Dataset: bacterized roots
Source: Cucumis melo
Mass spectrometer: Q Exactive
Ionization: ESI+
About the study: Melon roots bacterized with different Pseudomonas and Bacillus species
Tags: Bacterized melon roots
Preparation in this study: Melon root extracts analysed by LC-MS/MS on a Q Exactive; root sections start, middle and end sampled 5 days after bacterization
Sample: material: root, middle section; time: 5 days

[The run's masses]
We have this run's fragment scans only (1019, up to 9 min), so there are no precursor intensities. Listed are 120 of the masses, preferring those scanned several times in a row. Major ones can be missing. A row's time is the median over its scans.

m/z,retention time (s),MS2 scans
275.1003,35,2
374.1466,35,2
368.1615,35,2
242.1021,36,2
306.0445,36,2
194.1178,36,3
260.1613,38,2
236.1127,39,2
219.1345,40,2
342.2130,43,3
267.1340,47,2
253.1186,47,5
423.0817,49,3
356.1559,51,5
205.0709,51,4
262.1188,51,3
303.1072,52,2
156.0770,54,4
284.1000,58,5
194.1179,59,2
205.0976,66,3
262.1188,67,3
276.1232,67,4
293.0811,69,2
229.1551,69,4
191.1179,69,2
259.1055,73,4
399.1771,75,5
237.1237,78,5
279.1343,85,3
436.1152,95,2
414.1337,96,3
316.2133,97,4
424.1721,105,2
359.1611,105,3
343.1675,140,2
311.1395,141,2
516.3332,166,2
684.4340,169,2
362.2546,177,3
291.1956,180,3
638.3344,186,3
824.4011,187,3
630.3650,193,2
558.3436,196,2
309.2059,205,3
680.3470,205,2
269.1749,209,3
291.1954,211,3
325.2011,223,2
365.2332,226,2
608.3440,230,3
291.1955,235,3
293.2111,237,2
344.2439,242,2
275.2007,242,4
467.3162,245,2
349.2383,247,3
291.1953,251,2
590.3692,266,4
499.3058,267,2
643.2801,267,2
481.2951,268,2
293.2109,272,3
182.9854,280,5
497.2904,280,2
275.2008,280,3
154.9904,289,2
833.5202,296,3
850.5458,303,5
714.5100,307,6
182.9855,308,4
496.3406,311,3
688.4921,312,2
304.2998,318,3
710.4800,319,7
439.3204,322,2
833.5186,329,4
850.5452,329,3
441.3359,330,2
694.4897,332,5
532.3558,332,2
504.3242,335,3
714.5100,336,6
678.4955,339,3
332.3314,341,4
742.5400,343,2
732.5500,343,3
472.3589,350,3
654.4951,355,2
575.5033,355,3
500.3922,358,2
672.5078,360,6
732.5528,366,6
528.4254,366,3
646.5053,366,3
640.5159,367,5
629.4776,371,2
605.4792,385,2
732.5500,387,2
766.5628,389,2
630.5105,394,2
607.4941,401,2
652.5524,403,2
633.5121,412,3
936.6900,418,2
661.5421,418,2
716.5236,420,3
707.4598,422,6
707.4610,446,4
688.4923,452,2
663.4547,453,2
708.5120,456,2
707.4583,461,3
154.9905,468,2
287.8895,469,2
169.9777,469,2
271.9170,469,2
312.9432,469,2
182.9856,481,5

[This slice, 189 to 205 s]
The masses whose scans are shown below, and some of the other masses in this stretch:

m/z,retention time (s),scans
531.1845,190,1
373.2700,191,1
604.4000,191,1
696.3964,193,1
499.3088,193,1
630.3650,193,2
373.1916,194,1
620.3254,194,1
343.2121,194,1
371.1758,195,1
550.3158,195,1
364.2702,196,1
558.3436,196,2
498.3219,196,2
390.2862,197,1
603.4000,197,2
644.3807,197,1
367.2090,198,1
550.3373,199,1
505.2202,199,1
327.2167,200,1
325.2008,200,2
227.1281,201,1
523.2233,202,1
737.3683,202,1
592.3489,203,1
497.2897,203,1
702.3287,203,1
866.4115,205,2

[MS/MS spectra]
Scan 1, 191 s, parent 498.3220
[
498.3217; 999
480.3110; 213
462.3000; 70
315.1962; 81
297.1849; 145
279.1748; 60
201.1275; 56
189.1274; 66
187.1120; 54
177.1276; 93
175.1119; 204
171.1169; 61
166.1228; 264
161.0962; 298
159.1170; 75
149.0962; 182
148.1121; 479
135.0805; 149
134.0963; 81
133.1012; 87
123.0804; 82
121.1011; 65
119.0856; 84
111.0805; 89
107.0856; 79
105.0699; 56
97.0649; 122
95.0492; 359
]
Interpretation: Best ion formula, uncertain: C30H44NO5+. Another ion of the same compound would help confirm this.
Peak assignments:
498.3217 C30H44NO5+ precursor
480.3110 C30H42NO4+ (H2O lost)
462.3000 C30H40NO3+ (2 H2O lost)
315.1962 C20H27O3+ (C10H17NO2 lost)
297.1849 C20H25O2+
279.1748 C20H23O+
201.1275 C14H17O+
189.1274 C13H17O+
187.1120 C13H15O+
177.1276 C12H17O+
175.1119 C12H15O+
171.1169 C13H15+
166.1228 C10H16NO+
161.0962 C11H13O+
159.1170 C12H15+
149.0962 C10H13O+
148.1121 C10H14N+
135.0805 C9H11O+
134.0963 C9H12N+
133.1012 C10H13+
123.0804 C8H11O+
119.0856 C9H11+
111.0805 C7H11O+
107.0856 C8H11+
105.0699 C8H9+
97.0649 C6H9O+
95.0492 C6H7O+

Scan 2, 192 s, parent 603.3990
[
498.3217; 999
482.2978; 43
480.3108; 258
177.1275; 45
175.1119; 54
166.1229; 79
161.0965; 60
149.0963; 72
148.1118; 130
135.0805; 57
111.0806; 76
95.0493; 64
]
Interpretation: Fragments with one fitting formula: 166.1229 C10H16NO+, 149.0963 C10H13O+, 148.1118 C10H14N+, 111.0806 C7H11O+, 95.0493 C6H7O+. Candidate ion formulas, none certain: C34H55N2O7+ 0.10. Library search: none.

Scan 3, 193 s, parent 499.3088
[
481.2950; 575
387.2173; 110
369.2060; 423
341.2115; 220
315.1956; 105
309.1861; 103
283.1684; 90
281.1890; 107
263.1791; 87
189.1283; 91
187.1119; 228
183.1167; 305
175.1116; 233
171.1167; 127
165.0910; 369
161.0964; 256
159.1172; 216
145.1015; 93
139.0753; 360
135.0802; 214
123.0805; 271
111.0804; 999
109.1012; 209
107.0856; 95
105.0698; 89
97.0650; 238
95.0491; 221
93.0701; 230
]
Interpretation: The ion is best explained as C30H43O6+.
Peak assignments:
481.2950 C30H41O5+ (H2O lost)
387.2173 C23H31O5+ (C7H12O lost)
369.2060 C23H29O4+ (C7H14O2 lost)
341.2115 C22H29O3+ (C8H14O3 lost)
315.1956 C20H27O3+ (C10H16O3 lost)
309.1861 C21H25O2+ (C9H18O4 lost)
283.1684 C19H23O2+
281.1890 C20H25O+
263.1791 C20H23+
189.1283 C13H17O+
187.1119 C13H15O+
183.1167 C14H15+
175.1116 C12H15O+
171.1167 C13H15+
165.0910 C10H13O2+
161.0964 C11H13O+
159.1172 C12H15+
145.1015 C11H13+
139.0753 C8H11O2+
135.0802 C9H11O+
123.0805 C8H11O+
111.0804 C7H11O+
109.1012 C8H13+
107.0856 C8H11+
105.0698 C8H9+
97.0650 C6H9O+
95.0491 C6H7O+
93.0701 C7H9+

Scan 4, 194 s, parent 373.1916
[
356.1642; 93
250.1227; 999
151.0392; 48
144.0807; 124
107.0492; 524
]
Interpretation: Ion C24H25N2O2+, likely [M+H]+ of C24H24N2O2; structure open. Likely class: Indoles and derivatives.
Peak assignments:
356.1642 C24H22NO2+ (NH3 lost)
250.1227 C17H16NO+ (C7H9NO lost)
144.0807 C10H10N+
107.0492 C7H7O+

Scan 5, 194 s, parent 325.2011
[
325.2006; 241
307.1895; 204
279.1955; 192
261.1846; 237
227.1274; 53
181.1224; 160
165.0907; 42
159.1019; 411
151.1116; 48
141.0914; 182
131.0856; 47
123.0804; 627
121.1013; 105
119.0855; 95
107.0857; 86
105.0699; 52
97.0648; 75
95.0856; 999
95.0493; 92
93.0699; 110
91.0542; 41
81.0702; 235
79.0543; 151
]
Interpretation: Ion formula C18H29O5+; adduct and structure open.
Peak assignments:
325.2006 C18H29O5+ precursor
307.1895 C18H27O4+ (H2O lost)
279.1955 C17H27O3+ (CH2O2 lost)
261.1846 C17H25O2+ (CH2O2 + H2O lost)
227.1274 C12H19O4+ (C6H10O lost)
181.1224 C11H17O2+ (C7H12O3 lost)
165.0907 C10H13O2+ (C8H16O3 lost)
159.1019 C8H15O3+ (C10H14O2 lost)
151.1116 C10H15O+ (C8H14O4 lost)
141.0914 C8H13O2+ (C10H16O3 lost)
131.0856 C10H11+ (C8H18O5 lost)
123.0804 C8H11O+
119.0855 C9H11+
107.0857 C8H11+
105.0699 C8H9+
97.0648 C6H9O+
95.0856 C7H11+
95.0493 C6H7O+
93.0699 C7H9+
91.0542 C7H7+
81.0702 C6H9+
79.0543 C6H7+

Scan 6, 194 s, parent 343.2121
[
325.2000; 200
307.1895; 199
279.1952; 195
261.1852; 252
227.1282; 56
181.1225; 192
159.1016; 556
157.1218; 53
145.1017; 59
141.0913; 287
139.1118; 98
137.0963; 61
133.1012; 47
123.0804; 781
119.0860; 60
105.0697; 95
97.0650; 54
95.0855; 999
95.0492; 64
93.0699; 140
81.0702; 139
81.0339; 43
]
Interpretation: Ion formula C18H31O6+; adduct and structure open.
Peak assignments:
325.2000 C18H29O5+ (H2O lost)
307.1895 C18H27O4+ (2 H2O lost)
279.1952 C17H27O3+ (CH2O2 + H2O lost)
261.1852 C17H25O2+
227.1282 C12H19O4+ (C6H12O2 lost)
181.1225 C11H17O2+ (C7H14O4 lost)
159.1016 C8H15O3+ (C10H16O3 lost)
157.1218 C9H17O2+ (C9H14O4 lost)
145.1017 C11H13+
141.0913 C8H13O2+
139.1118 C9H15O+
137.0963 C9H13O+
133.1012 C10H13+
123.0804 C8H11O+
119.0860 C9H11+
105.0697 C8H9+
97.0650 C6H9O+
95.0855 C7H11+
95.0492 C6H7O+
93.0699 C7H9+
81.0702 C6H9+
81.0339 C5H5O+

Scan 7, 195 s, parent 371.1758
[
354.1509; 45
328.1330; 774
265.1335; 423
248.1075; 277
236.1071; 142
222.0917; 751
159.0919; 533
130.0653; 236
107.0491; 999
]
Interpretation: Candidate ion formulas, none certain: C24H23N2O2+ 0.69. Top candidate: [M+H]+ of C24H22N2O2. Assuming C24H23N2O2+: assigned ions: 354.1509 C24H20NO2+, 328.1330 C22H18NO2+, 265.1335 C17H17N2O+, 248.1075 C17H14NO+, 236.1071 C16H14NO+, 222.0917 C15H12NO+, 159.0919 C10H11N2+, 130.0653 C9H8N+, 107.0491 C7H7O+. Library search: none.

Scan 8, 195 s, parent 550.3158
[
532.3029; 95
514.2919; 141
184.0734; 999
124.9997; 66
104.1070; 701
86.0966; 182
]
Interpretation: Ion formula C26H49NO9P+; adduct and structure open. Likely class: Glycerophospholipids.
Peak assignments:
532.3029 C26H47NO8P+ (H2O lost)
514.2919 C26H45NO7P+ (2 H2O lost)
184.0734 C5H15NO4P+
124.9997 C2H6O4P+
104.1070 C5H14NO+
86.0966 C5H12N+

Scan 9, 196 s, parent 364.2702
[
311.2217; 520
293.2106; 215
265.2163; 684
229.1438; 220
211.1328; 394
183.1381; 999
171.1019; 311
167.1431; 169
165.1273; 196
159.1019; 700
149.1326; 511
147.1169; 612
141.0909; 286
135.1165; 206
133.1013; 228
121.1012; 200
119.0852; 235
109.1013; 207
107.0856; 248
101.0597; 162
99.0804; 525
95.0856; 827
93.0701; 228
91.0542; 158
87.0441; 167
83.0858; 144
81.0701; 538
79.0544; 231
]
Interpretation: Ion C18H38NO6+, likely [M+NH4]+ of C18H34O6; structure open.
Peak assignments:
311.2217 C18H31O4+ (2 H2O + NH3 lost)
293.2106 C18H29O3+
265.2163 C17H29O2+
183.1381 C11H19O2+
171.1019 C9H15O3+
167.1431 C11H19O+
165.1273 C11H17O+
159.1019 C8H15O3+
149.1326 C11H17+
147.1169 C11H15+
141.0909 C8H13O2+
135.1165 C10H15+
133.1013 C10H13+
119.0852 C9H11+
109.1013 C8H13+
107.0856 C8H11+
101.0597 C5H9O2+
99.0804 C6H11O+
95.0856 C7H11+
93.0701 C7H9+
91.0542 C7H7+
87.0441 C4H7O2+
83.0858 C6H11+
81.0701 C6H9+
79.0544 C6H7+

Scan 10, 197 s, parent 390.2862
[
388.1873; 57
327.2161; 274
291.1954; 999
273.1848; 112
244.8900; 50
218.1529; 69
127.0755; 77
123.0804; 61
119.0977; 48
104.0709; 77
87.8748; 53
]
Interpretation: Candidate ion formulas, none certain: C20H40NO6+ 0.76. Assuming C20H40NO6+: fragment formulas: 327.2161 C18H31O5+, 291.1954 C18H27O3+, 273.1848 C18H25O2+, 127.0755 C7H11O2+, 123.0804 C8H11O+, 104.0709 C4H10NO2+. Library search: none.

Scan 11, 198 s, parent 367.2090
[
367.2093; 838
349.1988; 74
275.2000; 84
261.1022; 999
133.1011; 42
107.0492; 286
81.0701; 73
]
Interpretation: Ion formula C18H32NaO6+; adduct and structure open. A better scan would help confirm this.

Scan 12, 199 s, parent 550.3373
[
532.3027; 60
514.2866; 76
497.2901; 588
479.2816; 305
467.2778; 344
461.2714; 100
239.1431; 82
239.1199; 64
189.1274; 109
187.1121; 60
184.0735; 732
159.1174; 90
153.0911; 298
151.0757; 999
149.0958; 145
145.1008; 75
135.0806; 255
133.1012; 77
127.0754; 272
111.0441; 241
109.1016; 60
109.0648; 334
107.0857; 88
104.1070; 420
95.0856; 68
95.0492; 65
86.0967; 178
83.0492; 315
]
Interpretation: Candidate ion formulas, none certain: C30H48NO8+ 0.76. Assuming C30H48NO8+: fragment formulas: 497.2901 C30H41O6+, 479.2816 C30H39O5+, 467.2778 C29H39O5+, 461.2714 C30H37O4+, 239.1431 C17H19O+, 189.1274 C13H17O+, 187.1121 C13H15O+, 159.1174 C12H15+, 153.0911 C9H13O2+, 151.0757 C9H11O2+, 149.0958 C10H13O+, 145.1008 C11H13+, 135.0806 C9H11O+, 133.1012 C10H13+, 127.0754 C7H11O2+, 111.0441 C6H7O2+, 109.1016 C8H13+, 109.0648 C7H9O+, 107.0857 C8H11+, 95.0856 C7H11+, 95.0492 C6H7O+, 83.0492 C5H7O+. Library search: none.

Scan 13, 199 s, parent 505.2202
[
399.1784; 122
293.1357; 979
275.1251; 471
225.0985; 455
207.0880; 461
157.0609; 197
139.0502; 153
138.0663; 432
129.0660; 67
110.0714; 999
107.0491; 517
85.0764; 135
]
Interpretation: Ion C26H29N6O5+, likely [M+H]+ of C26H28N6O5; structure open.
Peak assignments:
399.1784 C19H23N6O4+ (C7H6O lost)
293.1357 C12H17N6O3+
275.1251 C12H15N6O2+
225.0985 C9H13N4O3+
207.0880 C9H11N4O2+
157.0609 C6H9N2O3+
139.0502 C6H7N2O2+
138.0663 C6H8N3O+
129.0660 C5H9N2O2+
110.0714 C5H8N3+
107.0491 C7H7O+
85.0764 C4H9N2+

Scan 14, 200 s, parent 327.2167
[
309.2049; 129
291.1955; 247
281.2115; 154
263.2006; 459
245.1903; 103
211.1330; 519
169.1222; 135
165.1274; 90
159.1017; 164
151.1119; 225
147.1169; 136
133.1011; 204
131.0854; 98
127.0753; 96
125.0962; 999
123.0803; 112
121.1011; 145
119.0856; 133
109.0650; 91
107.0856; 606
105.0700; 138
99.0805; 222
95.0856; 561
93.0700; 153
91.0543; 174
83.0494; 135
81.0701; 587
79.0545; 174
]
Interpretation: Ion formula C18H31O5+; adduct and structure open.
Peak assignments:
309.2049 C18H29O4+ (H2O lost)
291.1955 C18H27O3+ (2 H2O lost)
281.2115 C17H29O3+ (CH2O2 lost)
263.2006 C17H27O2+ (CH2O2 + H2O lost)
245.1903 C17H25O+
211.1330 C12H19O3+ (C6H12O2 lost)
169.1222 C10H17O2+ (C8H14O3 lost)
165.1274 C11H17O+ (C7H14O4 lost)
159.1017 C8H15O3+ (C10H16O2 lost)
151.1119 C10H15O+ (C8H16O4 lost)
147.1169 C11H15+ (C7H16O5 lost)
133.1011 C10H13+ (C8H18O5 lost)
131.0854 C10H11+
127.0753 C7H11O2+
125.0962 C8H13O+
123.0803 C8H11O+
119.0856 C9H11+
109.0650 C7H9O+
107.0856 C8H11+
105.0700 C8H9+
99.0805 C6H11O+
95.0856 C7H11+
93.0700 C7H9+
91.0543 C7H7+
83.0494 C5H7O+
81.0701 C6H9+
79.0545 C6H7+

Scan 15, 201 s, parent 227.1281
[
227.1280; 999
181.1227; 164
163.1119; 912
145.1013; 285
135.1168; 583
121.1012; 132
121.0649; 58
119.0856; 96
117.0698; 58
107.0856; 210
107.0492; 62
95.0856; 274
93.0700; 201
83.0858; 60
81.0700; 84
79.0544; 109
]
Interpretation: Ion formula C12H19O4+; adduct and structure open.
Peak assignments:
227.1280 C12H19O4+ precursor
181.1227 C11H17O2+ (CH2O2 lost)
163.1119 C11H15O+ (CH2O2 + H2O lost)
145.1013 C11H13+
135.1168 C10H15+ (C2H4O4 lost)
121.0649 C8H9O+ (C4H10O3 lost)
119.0856 C9H11+ (C3H8O4 lost)
117.0698 C9H9+
107.0856 C8H11+ (C4H8O4 lost)
107.0492 C7H7O+ (C5H12O3 lost)
95.0856 C7H11+ (C5H8O4 lost)
93.0700 C7H9+ (C5H10O4 lost)
83.0858 C6H11+ (C6H8O4 lost)
81.0700 C6H9+ (C6H10O4 lost)
79.0544 C6H7+ (C6H12O4 lost)

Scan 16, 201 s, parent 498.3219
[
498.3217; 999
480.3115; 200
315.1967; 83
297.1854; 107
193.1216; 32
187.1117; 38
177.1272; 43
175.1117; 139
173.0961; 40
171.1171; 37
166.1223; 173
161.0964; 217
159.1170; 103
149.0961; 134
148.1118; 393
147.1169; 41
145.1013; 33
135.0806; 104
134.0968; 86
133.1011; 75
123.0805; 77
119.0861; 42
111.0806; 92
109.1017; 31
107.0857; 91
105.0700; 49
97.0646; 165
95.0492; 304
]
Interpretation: Best ion formula, uncertain: C30H44NO5+. May be an in-source fragment.
Peak assignments:
498.3217 C30H44NO5+ precursor
480.3115 C30H42NO4+ (H2O lost)
315.1967 C20H27O3+ (C10H17NO2 lost)
297.1854 C20H25O2+
193.1216 C12H17O2+
187.1117 C13H15O+
177.1272 C12H17O+
175.1117 C12H15O+
173.0961 C12H13O+
171.1171 C13H15+
166.1223 C10H16NO+
161.0964 C11H13O+
159.1170 C12H15+
149.0961 C10H13O+
148.1118 C10H14N+
147.1169 C11H15+
145.1013 C11H13+
135.0806 C9H11O+
134.0968 C9H12N+
133.1011 C10H13+
123.0805 C8H11O+
119.0861 C9H11+
111.0806 C7H11O+
109.1017 C8H13+
107.0857 C8H11+
105.0700 C8H9+
97.0646 C6H9O+
95.0492 C6H7O+

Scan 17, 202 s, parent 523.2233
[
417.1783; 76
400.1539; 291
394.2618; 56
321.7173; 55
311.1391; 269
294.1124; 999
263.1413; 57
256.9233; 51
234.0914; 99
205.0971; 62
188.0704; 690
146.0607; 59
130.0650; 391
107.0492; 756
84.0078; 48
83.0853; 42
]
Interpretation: Ion C32H31N2O5+, likely [M+H]+ of C32H30N2O5; structure open.
Peak assignments:
400.1539 C25H22NO4+ (C7H9NO lost)
311.1391 C18H19N2O3+
294.1124 C18H16NO3+
234.0914 C16H12NO+
205.0971 C11H13N2O2+
188.0704 C11H10NO2+
146.0607 C9H8NO+
130.0650 C9H8N+
107.0492 C7H7O+
84.0078 C3H2NO2+
83.0853 C6H11+

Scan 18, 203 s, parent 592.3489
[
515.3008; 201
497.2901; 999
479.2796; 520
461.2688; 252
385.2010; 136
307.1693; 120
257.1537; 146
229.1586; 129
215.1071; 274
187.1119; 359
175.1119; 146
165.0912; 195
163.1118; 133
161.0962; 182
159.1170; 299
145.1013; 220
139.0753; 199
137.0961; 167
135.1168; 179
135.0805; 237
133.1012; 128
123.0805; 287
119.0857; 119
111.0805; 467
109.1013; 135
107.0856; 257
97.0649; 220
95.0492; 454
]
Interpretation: Ion C32H50NO9+, likely [M+NH4]+ of C32H46O9; structure open. Likely class: Steroids and steroid derivatives.
Chance of each structure for C32H46O9 [M+NH4]+:
Cucurbitacin A, CC(=O)OC(C)(C)C=CC(=O)C(C)(O)C1C(O)CC2(C)C3CC=C4C(CC(O)C(=O)C4(C)C)C3(CO)C(=O)CC12C (0.43)
CC(=O)OC(C)(C)C=CC(=O)C(C)(O)C1C(O)CC2(C)C3C(O)C=C4C(CC(=O)C(O)C4(C)C)C3(C)C(=O)CC12C (0.19)
CC(=O)OC(C)(C)C(O)CC(=O)C(C)(O)C1C(O)CC2(C)C3CC=C4C(C=C(O)C(=O)C4(C)C)C3(C)C(=O)CC12C (0.05)
not listed (0.33)
Peak assignments:
515.3008 C30H43O7+ (C2H7NO2 lost)
497.2901 C30H41O6+
479.2796 C30H39O5+
461.2688 C30H37O4+
385.2010 C23H29O5+
307.1693 C21H23O2+
257.1537 C17H21O2+
229.1586 C16H21O+
215.1071 C14H15O2+
187.1119 C13H15O+
175.1119 C12H15O+
165.0912 C10H13O2+
163.1118 C11H15O+
161.0962 C11H13O+
159.1170 C12H15+
145.1013 C11H13+
139.0753 C8H11O2+
137.0961 C9H13O+
135.1168 C10H15+
135.0805 C9H11O+
133.1012 C10H13+
123.0805 C8H11O+
119.0857 C9H11+
111.0805 C7H11O+
109.1013 C8H13+
107.0856 C8H11+
97.0649 C6H9O+
95.0492 C6H7O+

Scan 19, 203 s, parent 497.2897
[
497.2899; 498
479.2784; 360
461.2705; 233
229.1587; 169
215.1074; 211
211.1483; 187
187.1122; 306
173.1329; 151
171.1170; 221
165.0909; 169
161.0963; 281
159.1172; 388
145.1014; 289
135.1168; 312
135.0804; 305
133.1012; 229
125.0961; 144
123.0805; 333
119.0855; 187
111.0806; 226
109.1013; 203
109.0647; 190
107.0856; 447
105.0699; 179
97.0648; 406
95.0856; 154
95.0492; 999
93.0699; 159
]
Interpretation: Level 3: related to the [M+H-2H2O]+ ion of Cucurbitacin D, CC(C)(O)C=CC(=O)C(C)(O)C1C(O)CC2(C)C3CC=C4C(CC(O)C(=O)C4(C)C)C3(C)C(=O)CC12C, with +O (+15.9949 Da). That gives C30H41O6+. Treat the relationship as a lead only.
Peak assignments:
497.2899 C30H41O6+ precursor
479.2784 C30H39O5+ (H2O lost)
461.2705 C30H37O4+ (2 H2O lost)
211.1483 C16H19+
187.1122 C13H15O+
171.1170 C13H15+
165.0909 C10H13O2+
161.0963 C11H13O+
159.1172 C12H15+
145.1014 C11H13+
135.1168 C10H15+
135.0804 C9H11O+
133.1012 C10H13+
125.0961 C8H13O+
123.0805 C8H11O+
119.0855 C9H11+
111.0806 C7H11O+
109.1013 C8H13+
109.0647 C7H9O+
107.0856 C8H11+
105.0699 C8H9+
97.0648 C6H9O+
95.0856 C7H11+
95.0492 C6H7O+
93.0699 C7H9+

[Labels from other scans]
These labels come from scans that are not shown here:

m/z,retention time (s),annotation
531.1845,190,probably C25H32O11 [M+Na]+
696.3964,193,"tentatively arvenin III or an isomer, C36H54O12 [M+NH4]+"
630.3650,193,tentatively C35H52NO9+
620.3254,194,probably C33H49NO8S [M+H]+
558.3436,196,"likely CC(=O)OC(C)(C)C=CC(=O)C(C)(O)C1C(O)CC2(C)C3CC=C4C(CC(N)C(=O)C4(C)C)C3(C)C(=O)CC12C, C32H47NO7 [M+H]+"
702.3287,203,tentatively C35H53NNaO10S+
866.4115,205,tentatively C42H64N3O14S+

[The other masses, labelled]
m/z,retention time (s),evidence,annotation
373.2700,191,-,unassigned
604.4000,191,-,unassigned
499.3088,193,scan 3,C30H43O6+
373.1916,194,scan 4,probably C24H24N2O2 [M+H]+
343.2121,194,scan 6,C18H31O6+
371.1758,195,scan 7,unassigned
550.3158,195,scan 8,C26H49NO9P+
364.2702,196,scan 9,probably C18H34O6 [M+NH4]+
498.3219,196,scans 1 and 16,tentatively C30H44NO5+
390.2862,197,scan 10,unassigned
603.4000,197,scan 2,unassigned
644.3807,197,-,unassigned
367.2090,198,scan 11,probably C18H32NaO6+
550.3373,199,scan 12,unassigned
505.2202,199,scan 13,probably C26H28N6O5 [M+H]+
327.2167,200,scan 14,C18H31O5+
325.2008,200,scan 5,C18H29O5+
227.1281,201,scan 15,C12H19O4+
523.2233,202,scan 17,probably C32H30N2O5 [M+H]+
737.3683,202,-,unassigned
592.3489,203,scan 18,probably C32H46O9 [M+NH4]+
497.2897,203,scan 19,C30H41O6+